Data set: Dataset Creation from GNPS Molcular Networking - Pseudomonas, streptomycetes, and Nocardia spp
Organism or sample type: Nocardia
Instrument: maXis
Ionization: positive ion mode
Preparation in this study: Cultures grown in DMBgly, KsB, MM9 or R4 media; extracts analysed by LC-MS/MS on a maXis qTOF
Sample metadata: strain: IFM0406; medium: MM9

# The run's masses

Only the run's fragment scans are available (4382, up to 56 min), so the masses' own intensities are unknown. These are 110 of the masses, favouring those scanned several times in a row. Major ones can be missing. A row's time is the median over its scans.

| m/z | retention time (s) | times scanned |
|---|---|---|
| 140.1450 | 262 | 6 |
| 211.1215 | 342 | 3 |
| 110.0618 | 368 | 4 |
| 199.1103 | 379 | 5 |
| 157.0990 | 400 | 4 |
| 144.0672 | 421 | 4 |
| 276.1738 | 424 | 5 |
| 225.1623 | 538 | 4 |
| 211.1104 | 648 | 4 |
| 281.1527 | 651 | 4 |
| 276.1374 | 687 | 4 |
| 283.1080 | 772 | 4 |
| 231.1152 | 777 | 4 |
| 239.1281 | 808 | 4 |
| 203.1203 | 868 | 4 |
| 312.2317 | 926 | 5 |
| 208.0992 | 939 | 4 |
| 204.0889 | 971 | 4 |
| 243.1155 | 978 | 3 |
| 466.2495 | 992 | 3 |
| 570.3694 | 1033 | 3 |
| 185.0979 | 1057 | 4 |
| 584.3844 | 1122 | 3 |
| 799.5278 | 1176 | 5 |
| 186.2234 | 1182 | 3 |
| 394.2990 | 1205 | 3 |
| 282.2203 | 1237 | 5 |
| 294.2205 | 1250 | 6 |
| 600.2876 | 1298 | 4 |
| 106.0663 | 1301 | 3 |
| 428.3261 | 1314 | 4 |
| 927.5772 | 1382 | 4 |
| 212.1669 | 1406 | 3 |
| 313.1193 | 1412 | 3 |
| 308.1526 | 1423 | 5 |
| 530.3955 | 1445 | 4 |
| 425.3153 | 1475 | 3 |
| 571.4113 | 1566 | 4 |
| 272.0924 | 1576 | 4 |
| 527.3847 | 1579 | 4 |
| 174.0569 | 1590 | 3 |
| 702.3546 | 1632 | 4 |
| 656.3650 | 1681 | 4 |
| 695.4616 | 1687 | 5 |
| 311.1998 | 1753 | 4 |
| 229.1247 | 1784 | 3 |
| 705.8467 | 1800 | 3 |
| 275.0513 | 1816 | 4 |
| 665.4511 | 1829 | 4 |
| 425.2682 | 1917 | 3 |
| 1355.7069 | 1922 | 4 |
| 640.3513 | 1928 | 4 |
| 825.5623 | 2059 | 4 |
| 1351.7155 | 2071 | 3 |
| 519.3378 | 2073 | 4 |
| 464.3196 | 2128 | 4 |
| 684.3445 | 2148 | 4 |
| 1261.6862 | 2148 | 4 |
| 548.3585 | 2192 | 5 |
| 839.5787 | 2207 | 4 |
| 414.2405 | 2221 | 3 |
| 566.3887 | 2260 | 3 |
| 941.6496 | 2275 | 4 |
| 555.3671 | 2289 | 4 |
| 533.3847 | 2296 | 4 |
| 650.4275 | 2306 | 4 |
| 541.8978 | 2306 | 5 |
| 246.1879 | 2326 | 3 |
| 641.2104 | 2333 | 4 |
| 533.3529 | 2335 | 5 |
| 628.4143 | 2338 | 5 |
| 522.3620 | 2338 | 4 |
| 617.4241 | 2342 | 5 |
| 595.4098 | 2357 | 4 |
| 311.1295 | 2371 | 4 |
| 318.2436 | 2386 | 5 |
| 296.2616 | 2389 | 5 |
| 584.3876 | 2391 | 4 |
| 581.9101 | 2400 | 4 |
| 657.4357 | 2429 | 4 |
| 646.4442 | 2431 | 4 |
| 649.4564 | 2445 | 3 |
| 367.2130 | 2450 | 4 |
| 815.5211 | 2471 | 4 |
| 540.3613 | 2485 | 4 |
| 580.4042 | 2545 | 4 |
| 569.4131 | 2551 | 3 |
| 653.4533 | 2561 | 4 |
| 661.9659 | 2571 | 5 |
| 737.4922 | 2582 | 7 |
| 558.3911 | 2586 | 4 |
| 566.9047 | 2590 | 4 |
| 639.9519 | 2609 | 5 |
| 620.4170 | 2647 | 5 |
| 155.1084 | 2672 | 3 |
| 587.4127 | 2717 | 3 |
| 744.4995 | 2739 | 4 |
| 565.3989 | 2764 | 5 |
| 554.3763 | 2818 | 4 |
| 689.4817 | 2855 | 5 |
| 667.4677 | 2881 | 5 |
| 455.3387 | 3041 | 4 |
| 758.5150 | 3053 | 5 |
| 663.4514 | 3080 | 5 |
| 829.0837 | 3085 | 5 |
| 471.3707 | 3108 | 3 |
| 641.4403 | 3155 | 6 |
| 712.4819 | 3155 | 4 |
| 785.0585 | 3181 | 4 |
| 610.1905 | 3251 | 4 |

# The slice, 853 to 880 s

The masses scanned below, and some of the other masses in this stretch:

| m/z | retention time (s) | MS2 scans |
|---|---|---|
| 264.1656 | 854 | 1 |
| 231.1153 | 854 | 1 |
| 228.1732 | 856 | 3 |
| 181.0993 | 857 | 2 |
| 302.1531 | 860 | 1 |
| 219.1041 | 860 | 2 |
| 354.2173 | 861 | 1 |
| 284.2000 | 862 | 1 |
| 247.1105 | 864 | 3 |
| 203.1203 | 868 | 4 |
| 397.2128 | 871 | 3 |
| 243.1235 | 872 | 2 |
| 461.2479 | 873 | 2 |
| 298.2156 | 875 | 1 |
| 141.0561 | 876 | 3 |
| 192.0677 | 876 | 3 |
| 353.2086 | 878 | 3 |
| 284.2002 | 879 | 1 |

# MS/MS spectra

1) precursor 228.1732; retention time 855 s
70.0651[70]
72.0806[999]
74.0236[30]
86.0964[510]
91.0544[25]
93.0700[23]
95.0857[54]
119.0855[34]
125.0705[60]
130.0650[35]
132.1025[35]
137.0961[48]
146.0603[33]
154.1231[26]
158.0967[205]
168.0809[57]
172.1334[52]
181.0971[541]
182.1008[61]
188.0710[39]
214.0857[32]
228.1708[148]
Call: Ion formula probably C11H22N3O2+. The call may need more than this one scan. Estimated probability 0.54.
Peaks: 228.1708 C11H22N3O2+ (precursor); 172.1334 C9H18NO2+ (loss of C2H4N2); 137.0961 C9H13O+ (loss of C2H9N3O); 125.0705 C6H9N2O+ (loss of C5H13NO); 95.0857 C7H11+ (loss of C4H11N3O2); 86.0964 C5H12N+ (loss of C6H10N2O2); 72.0806 C4H10N+ (loss of C7H12N2O2); 70.0651 C4H8N+ (loss of C7H14N2O2)

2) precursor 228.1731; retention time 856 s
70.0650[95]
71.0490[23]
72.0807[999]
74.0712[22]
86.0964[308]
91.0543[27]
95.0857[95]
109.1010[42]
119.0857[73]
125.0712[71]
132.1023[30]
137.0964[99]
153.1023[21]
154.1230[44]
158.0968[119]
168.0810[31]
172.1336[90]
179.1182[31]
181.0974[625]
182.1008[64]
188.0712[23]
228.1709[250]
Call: Ion formula probably C11H22N3O2+. The call may need more than this one scan. Estimated probability 0.62.
Peaks: 228.1709 C11H22N3O2+ (precursor); 172.1336 C9H18NO2+ (loss of C2H4N2); 154.1230 C9H16NO+ (loss of C2H6N2O); 137.0964 C9H13O+ (loss of C2H9N3O); 125.0712 C6H9N2O+ (loss of C5H13NO); 119.0857 C9H11+; 109.1010 C8H13+ (loss of C3H9N3O2); 95.0857 C7H11+ (loss of C4H11N3O2); 86.0964 C5H12N+ (loss of C6H10N2O2); 72.0807 C4H10N+ (loss of C7H12N2O2); 70.0650 C4H8N+ (loss of C7H14N2O2)

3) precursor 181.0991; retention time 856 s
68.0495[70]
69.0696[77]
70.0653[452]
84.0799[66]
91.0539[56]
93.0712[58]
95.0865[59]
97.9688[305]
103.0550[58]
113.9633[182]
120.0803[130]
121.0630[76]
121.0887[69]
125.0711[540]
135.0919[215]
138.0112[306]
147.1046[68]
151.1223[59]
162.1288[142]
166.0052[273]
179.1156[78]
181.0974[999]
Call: Ion formula probably C9H13N2O2+. Estimated probability 0.88.
Peaks: 181.0974 C9H13N2O2+ (precursor); 135.0919 C8H11N2+ (loss of CH2O2); 125.0711 C6H9N2O+ (loss of C3H4O); 121.0887 C8H11N+•; 120.0803 C8H10N+ (loss of CH3NO2); 103.0550 C8H7+ (loss of CH6N2O2); 95.0865 C7H11+ (loss of C2H2N2O2); 91.0539 C7H7+ (loss of C2H6N2O2); 84.0799 C5H10N+ (loss of C4H3NO2); 70.0653 C4H8N+ (loss of C5H5NO2); 69.0696 C5H9+ (loss of C4H4N2O2); 68.0495 C4H6N+ (loss of C5H7NO2)

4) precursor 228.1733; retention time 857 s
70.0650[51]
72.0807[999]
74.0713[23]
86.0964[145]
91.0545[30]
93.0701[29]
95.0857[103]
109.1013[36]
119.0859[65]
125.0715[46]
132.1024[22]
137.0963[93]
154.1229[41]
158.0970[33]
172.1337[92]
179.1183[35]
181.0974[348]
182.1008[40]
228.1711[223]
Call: Formula candidates: C11H22N3O2+, score 0.15. Fragments with one fitting formula: 119.0859 C9H11+, 95.0857 C7H11+, 86.0964 C5H12N+, 72.0807 C4H10N+, 70.0650 C4H8N+.

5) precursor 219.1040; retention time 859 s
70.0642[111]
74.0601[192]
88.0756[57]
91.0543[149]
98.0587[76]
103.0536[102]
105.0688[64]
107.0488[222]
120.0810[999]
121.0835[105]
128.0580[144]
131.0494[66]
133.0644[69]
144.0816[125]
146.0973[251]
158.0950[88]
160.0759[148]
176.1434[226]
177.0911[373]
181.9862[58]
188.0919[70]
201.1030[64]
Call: Mass differences fit C2H2O to 177.0911. Fragments with one fitting formula: 144.0816 C10H10N+.

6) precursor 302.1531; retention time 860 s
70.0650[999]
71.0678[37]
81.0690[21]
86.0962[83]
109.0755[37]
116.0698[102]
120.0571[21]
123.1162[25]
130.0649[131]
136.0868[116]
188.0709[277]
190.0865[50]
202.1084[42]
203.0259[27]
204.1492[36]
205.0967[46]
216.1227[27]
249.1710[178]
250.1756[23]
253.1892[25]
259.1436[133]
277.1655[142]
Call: C16H20N3O3+; most likely C16H19N3O3 as [M+H]+. No structure assigned. Estimated probability 0.71. Likely class: Carboxylic acids and derivatives.
Structure candidates for C16H19N3O3 [M+H]+, most likely first: prolyltryptophan, O=C(O)C(Cc1c[nH]c2ccccc12)NC(=O)C1CCCN1 (0.29); other (0.71)
Peaks: 259.1436 C15H19N2O2+ (loss of HNCO); 205.0967 C11H13N2O2+ (loss of C5H7NO); 190.0865 C11H12NO2+ (loss of C5H8N2O); 188.0709 C11H10NO2+ (loss of C5H10N2O); 136.0868 C7H10N3+ (loss of C9H10O3); 130.0649 C9H8N+ (loss of C7H12N2O3); 116.0698 C5H10NO2+ (loss of C11H10N2O); 86.0962 C5H12N+; 70.0650 C4H8N+

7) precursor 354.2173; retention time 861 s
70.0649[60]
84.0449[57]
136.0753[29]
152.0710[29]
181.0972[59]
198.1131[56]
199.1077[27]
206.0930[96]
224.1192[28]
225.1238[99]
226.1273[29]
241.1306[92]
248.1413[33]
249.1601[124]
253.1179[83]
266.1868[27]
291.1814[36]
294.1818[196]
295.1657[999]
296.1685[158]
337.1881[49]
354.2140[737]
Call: C16H28N5O4+; most likely C16H27N5O4 as [M+H]+. No structure assigned. Estimated probability 0.83. Likely class: Carboxylic acids and derivatives.
Peaks: 354.2140 C16H28N5O4+ (precursor); 337.1881 C16H25N4O4+ (loss of NH3); 295.1657 C15H23N2O4+ (loss of CH5N3); 294.1818 C15H24N3O3+ (loss of CH4N2O); 253.1179 C12H17N2O4+ (loss of C4H11N3); 249.1601 C14H21N2O2+ (loss of C2H7N3O2); 241.1306 C10H17N4O3+ (loss of C6H11NO); 225.1238 C11H17N2O3+ (loss of C5H11N3O); 206.0930 C10H12N3O2+ (loss of C6H16N2O2); 198.1131 C10H16NO3+ (loss of C6H12N4O); 181.0972 C9H13N2O2+ (loss of C7H15N3O2); 84.0449 C4H6NO+; 70.0649 C4H8N+

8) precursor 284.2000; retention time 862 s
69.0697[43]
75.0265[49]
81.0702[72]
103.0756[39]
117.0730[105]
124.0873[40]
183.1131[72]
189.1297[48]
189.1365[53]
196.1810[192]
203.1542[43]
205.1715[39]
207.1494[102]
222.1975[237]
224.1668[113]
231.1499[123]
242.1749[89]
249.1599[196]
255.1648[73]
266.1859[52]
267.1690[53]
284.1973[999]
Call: Ion formula probably C14H26N3O3+. Estimated probability 0.69.
Peaks: 284.1973 C14H26N3O3+ (precursor); 267.1690 C14H23N2O3+ (loss of NH3); 266.1859 C14H24N3O2+ (loss of H2O); 249.1599 C14H21N2O2+ (loss of H2O + NH3); 242.1749 C13H24NO3+ (loss of CH2N2); 231.1499 C14H19N2O+ (loss of 2 H2O + NH3); 222.1975 C13H24N3+ (loss of CH2O3); 207.1494 C12H19N2O+ (loss of C2H7NO2); 205.1715 C13H21N2+ (loss of CH5NO3); 203.1542 C13H19N2+; 196.1810 C11H22N3+ (loss of C3H4O3); 183.1131 C9H15N2O2+ (loss of C5H11NO); 124.0873 C6H10N3+ (loss of C8H16O3); 103.0756 C5H11O2+ (loss of C9H15N3O); 81.0702 C6H9+; 69.0697 C5H9+

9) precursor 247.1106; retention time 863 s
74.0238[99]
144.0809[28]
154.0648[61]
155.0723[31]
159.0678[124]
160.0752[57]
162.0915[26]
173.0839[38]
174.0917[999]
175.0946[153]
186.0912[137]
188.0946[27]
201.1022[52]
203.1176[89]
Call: C13H15N2O3+; most likely C13H14N2O3 as [M+H]+. No structure assigned. Estimated probability 1.00. Likely class: Indoles and derivatives.
Structure candidates for C13H14N2O3 [M+H]+, most likely first: COc1ccc2[nH]c3c(c2c1)CC(C(=O)O)NC3 (0.30); COc1cccc2c3c([nH]c12)CNC(C(=O)O)C3 (0.03); other (0.67)
Peaks: 203.1176 C12H15N2O+ (loss of CO2); 201.1022 C12H13N2O+ (loss of CH2O2); 186.0912 C12H12NO+ (loss of CH3NO2); 174.0917 C11H12NO+ (loss of C2H3NO2); 160.0752 C10H10NO+ (loss of C3H5NO2); 159.0678 C10H9NO+•; 154.0648 C11H8N+ (loss of C2H7NO3); 74.0238 C2H4NO2+ (loss of C11H11NO)

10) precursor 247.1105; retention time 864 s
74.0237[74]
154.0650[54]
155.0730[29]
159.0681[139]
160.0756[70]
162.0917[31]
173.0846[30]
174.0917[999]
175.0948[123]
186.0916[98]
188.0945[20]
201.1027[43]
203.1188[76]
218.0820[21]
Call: C13H15N2O3+; most likely C13H14N2O3 as [M+H]+. No structure assigned. Estimated probability 1.00. Likely class: Indoles and derivatives.
Structure candidates for C13H14N2O3 [M+H]+, most likely first: COc1ccc2[nH]c3c(c2c1)CC(C(=O)O)NC3 (0.30); COc1cccc2c3c([nH]c12)CNC(C(=O)O)C3 (0.03); other (0.67)
Peaks: 203.1188 C12H15N2O+ (loss of CO2); 201.1027 C12H13N2O+ (loss of CH2O2); 186.0916 C12H12NO+ (loss of CH3NO2); 174.0917 C11H12NO+ (loss of C2H3NO2); 160.0756 C10H10NO+ (loss of C3H5NO2); 159.0681 C10H9NO+•; 154.0650 C11H8N+ (loss of C2H7NO3); 74.0237 C2H4NO2+ (loss of C11H11NO)

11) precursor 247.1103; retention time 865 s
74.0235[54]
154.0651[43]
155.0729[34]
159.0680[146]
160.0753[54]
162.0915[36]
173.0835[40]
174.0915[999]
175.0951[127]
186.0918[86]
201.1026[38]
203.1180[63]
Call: C13H15N2O3+; most likely C13H14N2O3 as [M+H]+. No structure assigned. Estimated probability 1.00. Likely class: Indoles and derivatives.
Structure candidates for C13H14N2O3 [M+H]+, most likely first: COc1ccc2[nH]c3c(c2c1)CC(C(=O)O)NC3 (0.30); COc1cccc2c3c([nH]c12)CNC(C(=O)O)C3 (0.03); other (0.67)
Peaks: 203.1180 C12H15N2O+ (loss of CO2); 186.0918 C12H12NO+ (loss of CH3NO2); 174.0915 C11H12NO+ (loss of C2H3NO2); 160.0753 C10H10NO+ (loss of C3H5NO2); 159.0680 C10H9NO+•; 154.0651 C11H8N+ (loss of C2H7NO3); 74.0235 C2H4NO2+ (loss of C11H11NO)

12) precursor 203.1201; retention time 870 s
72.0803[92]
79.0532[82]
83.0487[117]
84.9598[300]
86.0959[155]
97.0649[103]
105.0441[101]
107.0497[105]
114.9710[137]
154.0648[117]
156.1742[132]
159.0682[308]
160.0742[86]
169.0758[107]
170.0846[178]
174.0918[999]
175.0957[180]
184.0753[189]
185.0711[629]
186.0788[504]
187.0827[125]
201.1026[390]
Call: C12H15N2O+; most likely C12H14N2O as [M+H]+. No structure assigned.

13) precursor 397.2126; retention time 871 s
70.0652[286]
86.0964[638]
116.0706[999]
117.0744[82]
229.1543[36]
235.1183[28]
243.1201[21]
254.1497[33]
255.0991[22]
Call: C18H29N4O6+; most likely C18H28N4O6 as [M+H]+. No structure assigned. Estimated probability 0.87.
Structure candidates for C18H28N4O6 [M+H]+, most likely first: CC(C)CC(NC(=O)CNC(=O)C1CCC(=O)N1)C(=O)N1CCCC1C(=O)O (in silico) (0.14); CCC(C)C(NC(=O)CNC(=O)C1CCC(=O)N1)C(=O)N1CCCC1C(=O)O (in silico) (0.06); other (0.80)
Peaks: 116.0706 C5H10NO2+; 86.0964 C5H12N+; 70.0652 C4H8N+

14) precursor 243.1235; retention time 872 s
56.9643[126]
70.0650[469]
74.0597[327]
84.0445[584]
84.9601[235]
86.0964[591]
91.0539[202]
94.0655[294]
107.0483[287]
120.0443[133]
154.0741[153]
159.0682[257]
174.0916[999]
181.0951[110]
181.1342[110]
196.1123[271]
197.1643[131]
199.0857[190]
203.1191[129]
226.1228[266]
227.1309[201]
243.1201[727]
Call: Fragments with one fitting formula: 94.0655 C6H8N+, 91.0539 C7H7+, 86.0964 C5H12N+, 84.0445 C4H6NO+, 74.0597 C3H8NO+, 70.0650 C4H8N+.

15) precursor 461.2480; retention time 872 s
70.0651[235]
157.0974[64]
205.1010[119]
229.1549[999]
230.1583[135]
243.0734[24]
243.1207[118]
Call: Ion formula C20H37N4O6S+; adduct and structure open. Estimated probability 1.00. Likely class: Carboxylic acids and derivatives.
Peaks: 243.1207 C16H19S+; 229.1549 C11H21N2O3+; 157.0974 C7H13N2O2+; 70.0651 C4H8N+

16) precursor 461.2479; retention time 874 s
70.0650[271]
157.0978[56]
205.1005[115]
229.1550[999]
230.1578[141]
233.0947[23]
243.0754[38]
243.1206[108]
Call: Ion formula C20H37N4O6S+; adduct and structure open. Estimated probability 1.00. Likely class: Carboxylic acids and derivatives.
Peaks: 243.1206 C16H19S+; 229.1550 C11H21N2O3+; 157.0978 C7H13N2O2+; 70.0650 C4H8N+

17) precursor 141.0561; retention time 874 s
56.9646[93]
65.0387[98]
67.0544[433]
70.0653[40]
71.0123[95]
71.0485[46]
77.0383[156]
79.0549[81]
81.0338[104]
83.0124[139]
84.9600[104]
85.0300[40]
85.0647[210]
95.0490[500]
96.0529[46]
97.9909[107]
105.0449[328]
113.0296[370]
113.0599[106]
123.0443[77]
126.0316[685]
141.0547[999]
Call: C7H9O3+; most likely C7H8O3 as [M+H]+. No structure assigned. Estimated probability 0.78.
Peaks: 141.0547 C7H9O3+ (precursor); 126.0316 C6H6O3+•; 123.0443 C7H7O2+ (loss of H2O); 113.0599 C6H9O2+ (loss of CO); 95.0490 C6H7O+ (loss of CH2O2); 85.0647 C5H9O+ (loss of C2O2); 83.0124 C4H3O2+ (loss of C3H6O); 81.0338 C5H5O+ (loss of C2H4O2); 79.0549 C6H7+ (loss of CH2O3); 77.0383 C6H5+ (loss of CH2O2 + H2O); 71.0485 C4H7O+ (loss of C3H2O2); 71.0123 C3H3O2+ (loss of C4H6O); 67.0544 C5H7+ (loss of C2H2O3); 65.0387 C5H5+ (loss of C2H4O3)

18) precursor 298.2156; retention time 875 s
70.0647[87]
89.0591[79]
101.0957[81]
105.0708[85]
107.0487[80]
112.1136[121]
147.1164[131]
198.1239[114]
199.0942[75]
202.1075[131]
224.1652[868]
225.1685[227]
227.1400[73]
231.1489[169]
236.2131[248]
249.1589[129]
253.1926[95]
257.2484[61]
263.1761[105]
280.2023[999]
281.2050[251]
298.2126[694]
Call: Formula C15H27N3O3 ([M+H]+), rings plus double bonds: 4. No structure assigned.
Peaks: 298.2126 C15H28N3O3+ (precursor); 280.2023 C15H26N3O2+ (loss of H2O); 263.1761 C15H23N2O2+ (loss of H2O + NH3); 253.1926 C14H25N2O2+ (loss of CH3NO); 249.1589 C14H21N2O2+; 236.2131 C14H26N3+ (loss of CH2O3); 231.1489 C14H19N2O+; 227.1400 C11H19N2O3+ (loss of C4H9N); 224.1652 C13H22NO2+ (loss of C2H6N2O); 198.1239 C9H16N3O2+ (loss of C6H12O); 147.1164 C11H15+ (loss of C4H13N3O3); 107.0487 C7H7O+ (loss of C8H21N3O2); 105.0708 C8H9+ (loss of C7H19N3O3); 101.0957 C6H13O+ (loss of C9H15N3O2); 70.0647 C4H8N+

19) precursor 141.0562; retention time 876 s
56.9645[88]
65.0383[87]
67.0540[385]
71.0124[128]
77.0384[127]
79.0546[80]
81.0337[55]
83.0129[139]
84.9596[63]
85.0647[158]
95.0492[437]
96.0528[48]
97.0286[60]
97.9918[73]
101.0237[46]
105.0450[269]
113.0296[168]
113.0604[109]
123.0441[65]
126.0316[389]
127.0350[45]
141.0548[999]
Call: C7H9O3+; most likely C7H8O3 as [M+H]+. No structure assigned. Estimated probability 0.78.
Peaks: 141.0548 C7H9O3+ (precursor); 126.0316 C6H6O3+•; 123.0441 C7H7O2+ (loss of H2O); 113.0604 C6H9O2+ (loss of CO); 101.0237 C4H5O3+ (loss of C3H4); 97.0286 C5H5O2+ (loss of C2H4O); 95.0492 C6H7O+ (loss of CH2O2); 85.0647 C5H9O+ (loss of C2O2); 83.0129 C4H3O2+ (loss of C3H6O); 81.0337 C5H5O+ (loss of C2H4O2); 79.0546 C6H7+ (loss of CH2O3); 77.0384 C6H5+ (loss of CH2O2 + H2O); 71.0124 C3H3O2+ (loss of C4H6O); 67.0540 C5H7+ (loss of C2H2O3); 65.0383 C5H5+ (loss of C2H4O3)

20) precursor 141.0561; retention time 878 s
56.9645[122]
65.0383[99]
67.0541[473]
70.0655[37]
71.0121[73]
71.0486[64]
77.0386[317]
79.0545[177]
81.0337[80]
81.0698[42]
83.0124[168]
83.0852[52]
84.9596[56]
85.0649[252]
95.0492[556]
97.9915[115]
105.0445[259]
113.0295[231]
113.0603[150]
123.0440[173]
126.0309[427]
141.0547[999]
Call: C7H9O3+; most likely C7H8O3 as [M+H]+. No structure assigned. Estimated probability 0.78.
Peaks: 141.0547 C7H9O3+ (precursor); 126.0309 C6H6O3+•; 123.0440 C7H7O2+ (loss of H2O); 113.0603 C6H9O2+ (loss of CO); 95.0492 C6H7O+ (loss of CH2O2); 85.0649 C5H9O+ (loss of C2O2); 83.0124 C4H3O2+ (loss of C3H6O); 81.0337 C5H5O+ (loss of C2H4O2); 79.0545 C6H7+ (loss of CH2O3); 77.0386 C6H5+ (loss of CH2O2 + H2O); 71.0486 C4H7O+ (loss of C3H2O2); 71.0121 C3H3O2+ (loss of C4H6O); 67.0541 C5H7+ (loss of C2H2O3); 65.0383 C5H5+ (loss of C2H4O3)

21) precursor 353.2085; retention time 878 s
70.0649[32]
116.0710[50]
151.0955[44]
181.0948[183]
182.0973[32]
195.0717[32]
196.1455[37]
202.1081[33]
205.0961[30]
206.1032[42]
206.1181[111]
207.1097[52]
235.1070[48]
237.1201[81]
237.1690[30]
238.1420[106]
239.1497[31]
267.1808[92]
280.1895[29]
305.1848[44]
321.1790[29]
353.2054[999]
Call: Mass differences fit CH4O to 321.1790. Fragments with one fitting formula: 116.0710 C5H10NO2+, 70.0649 C4H8N+.

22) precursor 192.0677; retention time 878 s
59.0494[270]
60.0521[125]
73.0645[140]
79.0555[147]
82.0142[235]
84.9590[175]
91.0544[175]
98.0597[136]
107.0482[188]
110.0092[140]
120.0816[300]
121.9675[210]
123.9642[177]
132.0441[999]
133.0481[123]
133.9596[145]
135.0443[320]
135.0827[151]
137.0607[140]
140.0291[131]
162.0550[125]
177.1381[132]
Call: C10H10NO3+; most likely C10H9NO3 as [M+H]+. No structure assigned.

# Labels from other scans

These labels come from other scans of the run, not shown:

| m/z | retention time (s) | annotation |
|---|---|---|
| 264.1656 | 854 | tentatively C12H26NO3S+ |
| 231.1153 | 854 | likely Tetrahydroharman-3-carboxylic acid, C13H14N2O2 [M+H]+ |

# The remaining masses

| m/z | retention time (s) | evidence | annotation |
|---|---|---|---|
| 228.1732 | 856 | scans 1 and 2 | tentatively C11H22N3O2+ |
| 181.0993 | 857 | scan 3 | tentatively C9H13N2O2+ |
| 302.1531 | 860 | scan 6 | probably C16H19N3O3 [M+H]+ |
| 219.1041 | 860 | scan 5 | unknown |
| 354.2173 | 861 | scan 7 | probably C16H27N5O4 [M+H]+ |
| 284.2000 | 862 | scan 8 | tentatively C14H26N3O3+ |
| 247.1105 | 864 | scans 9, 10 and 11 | probably C13H14N2O3 [M+H]+ |
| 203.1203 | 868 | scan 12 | probably C12H14N2O [M+H]+ |
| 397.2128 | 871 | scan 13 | probably C18H28N4O6 [M+H]+ |
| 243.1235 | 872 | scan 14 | unknown |
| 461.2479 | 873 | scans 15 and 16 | C20H37N4O6S+ |
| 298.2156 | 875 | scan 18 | probably C15H27N3O3 [M+H]+ |
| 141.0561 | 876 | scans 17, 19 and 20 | probably C7H8O3 [M+H]+ |
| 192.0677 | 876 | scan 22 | probably C10H9NO3 [M+H]+ |
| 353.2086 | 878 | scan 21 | unknown |
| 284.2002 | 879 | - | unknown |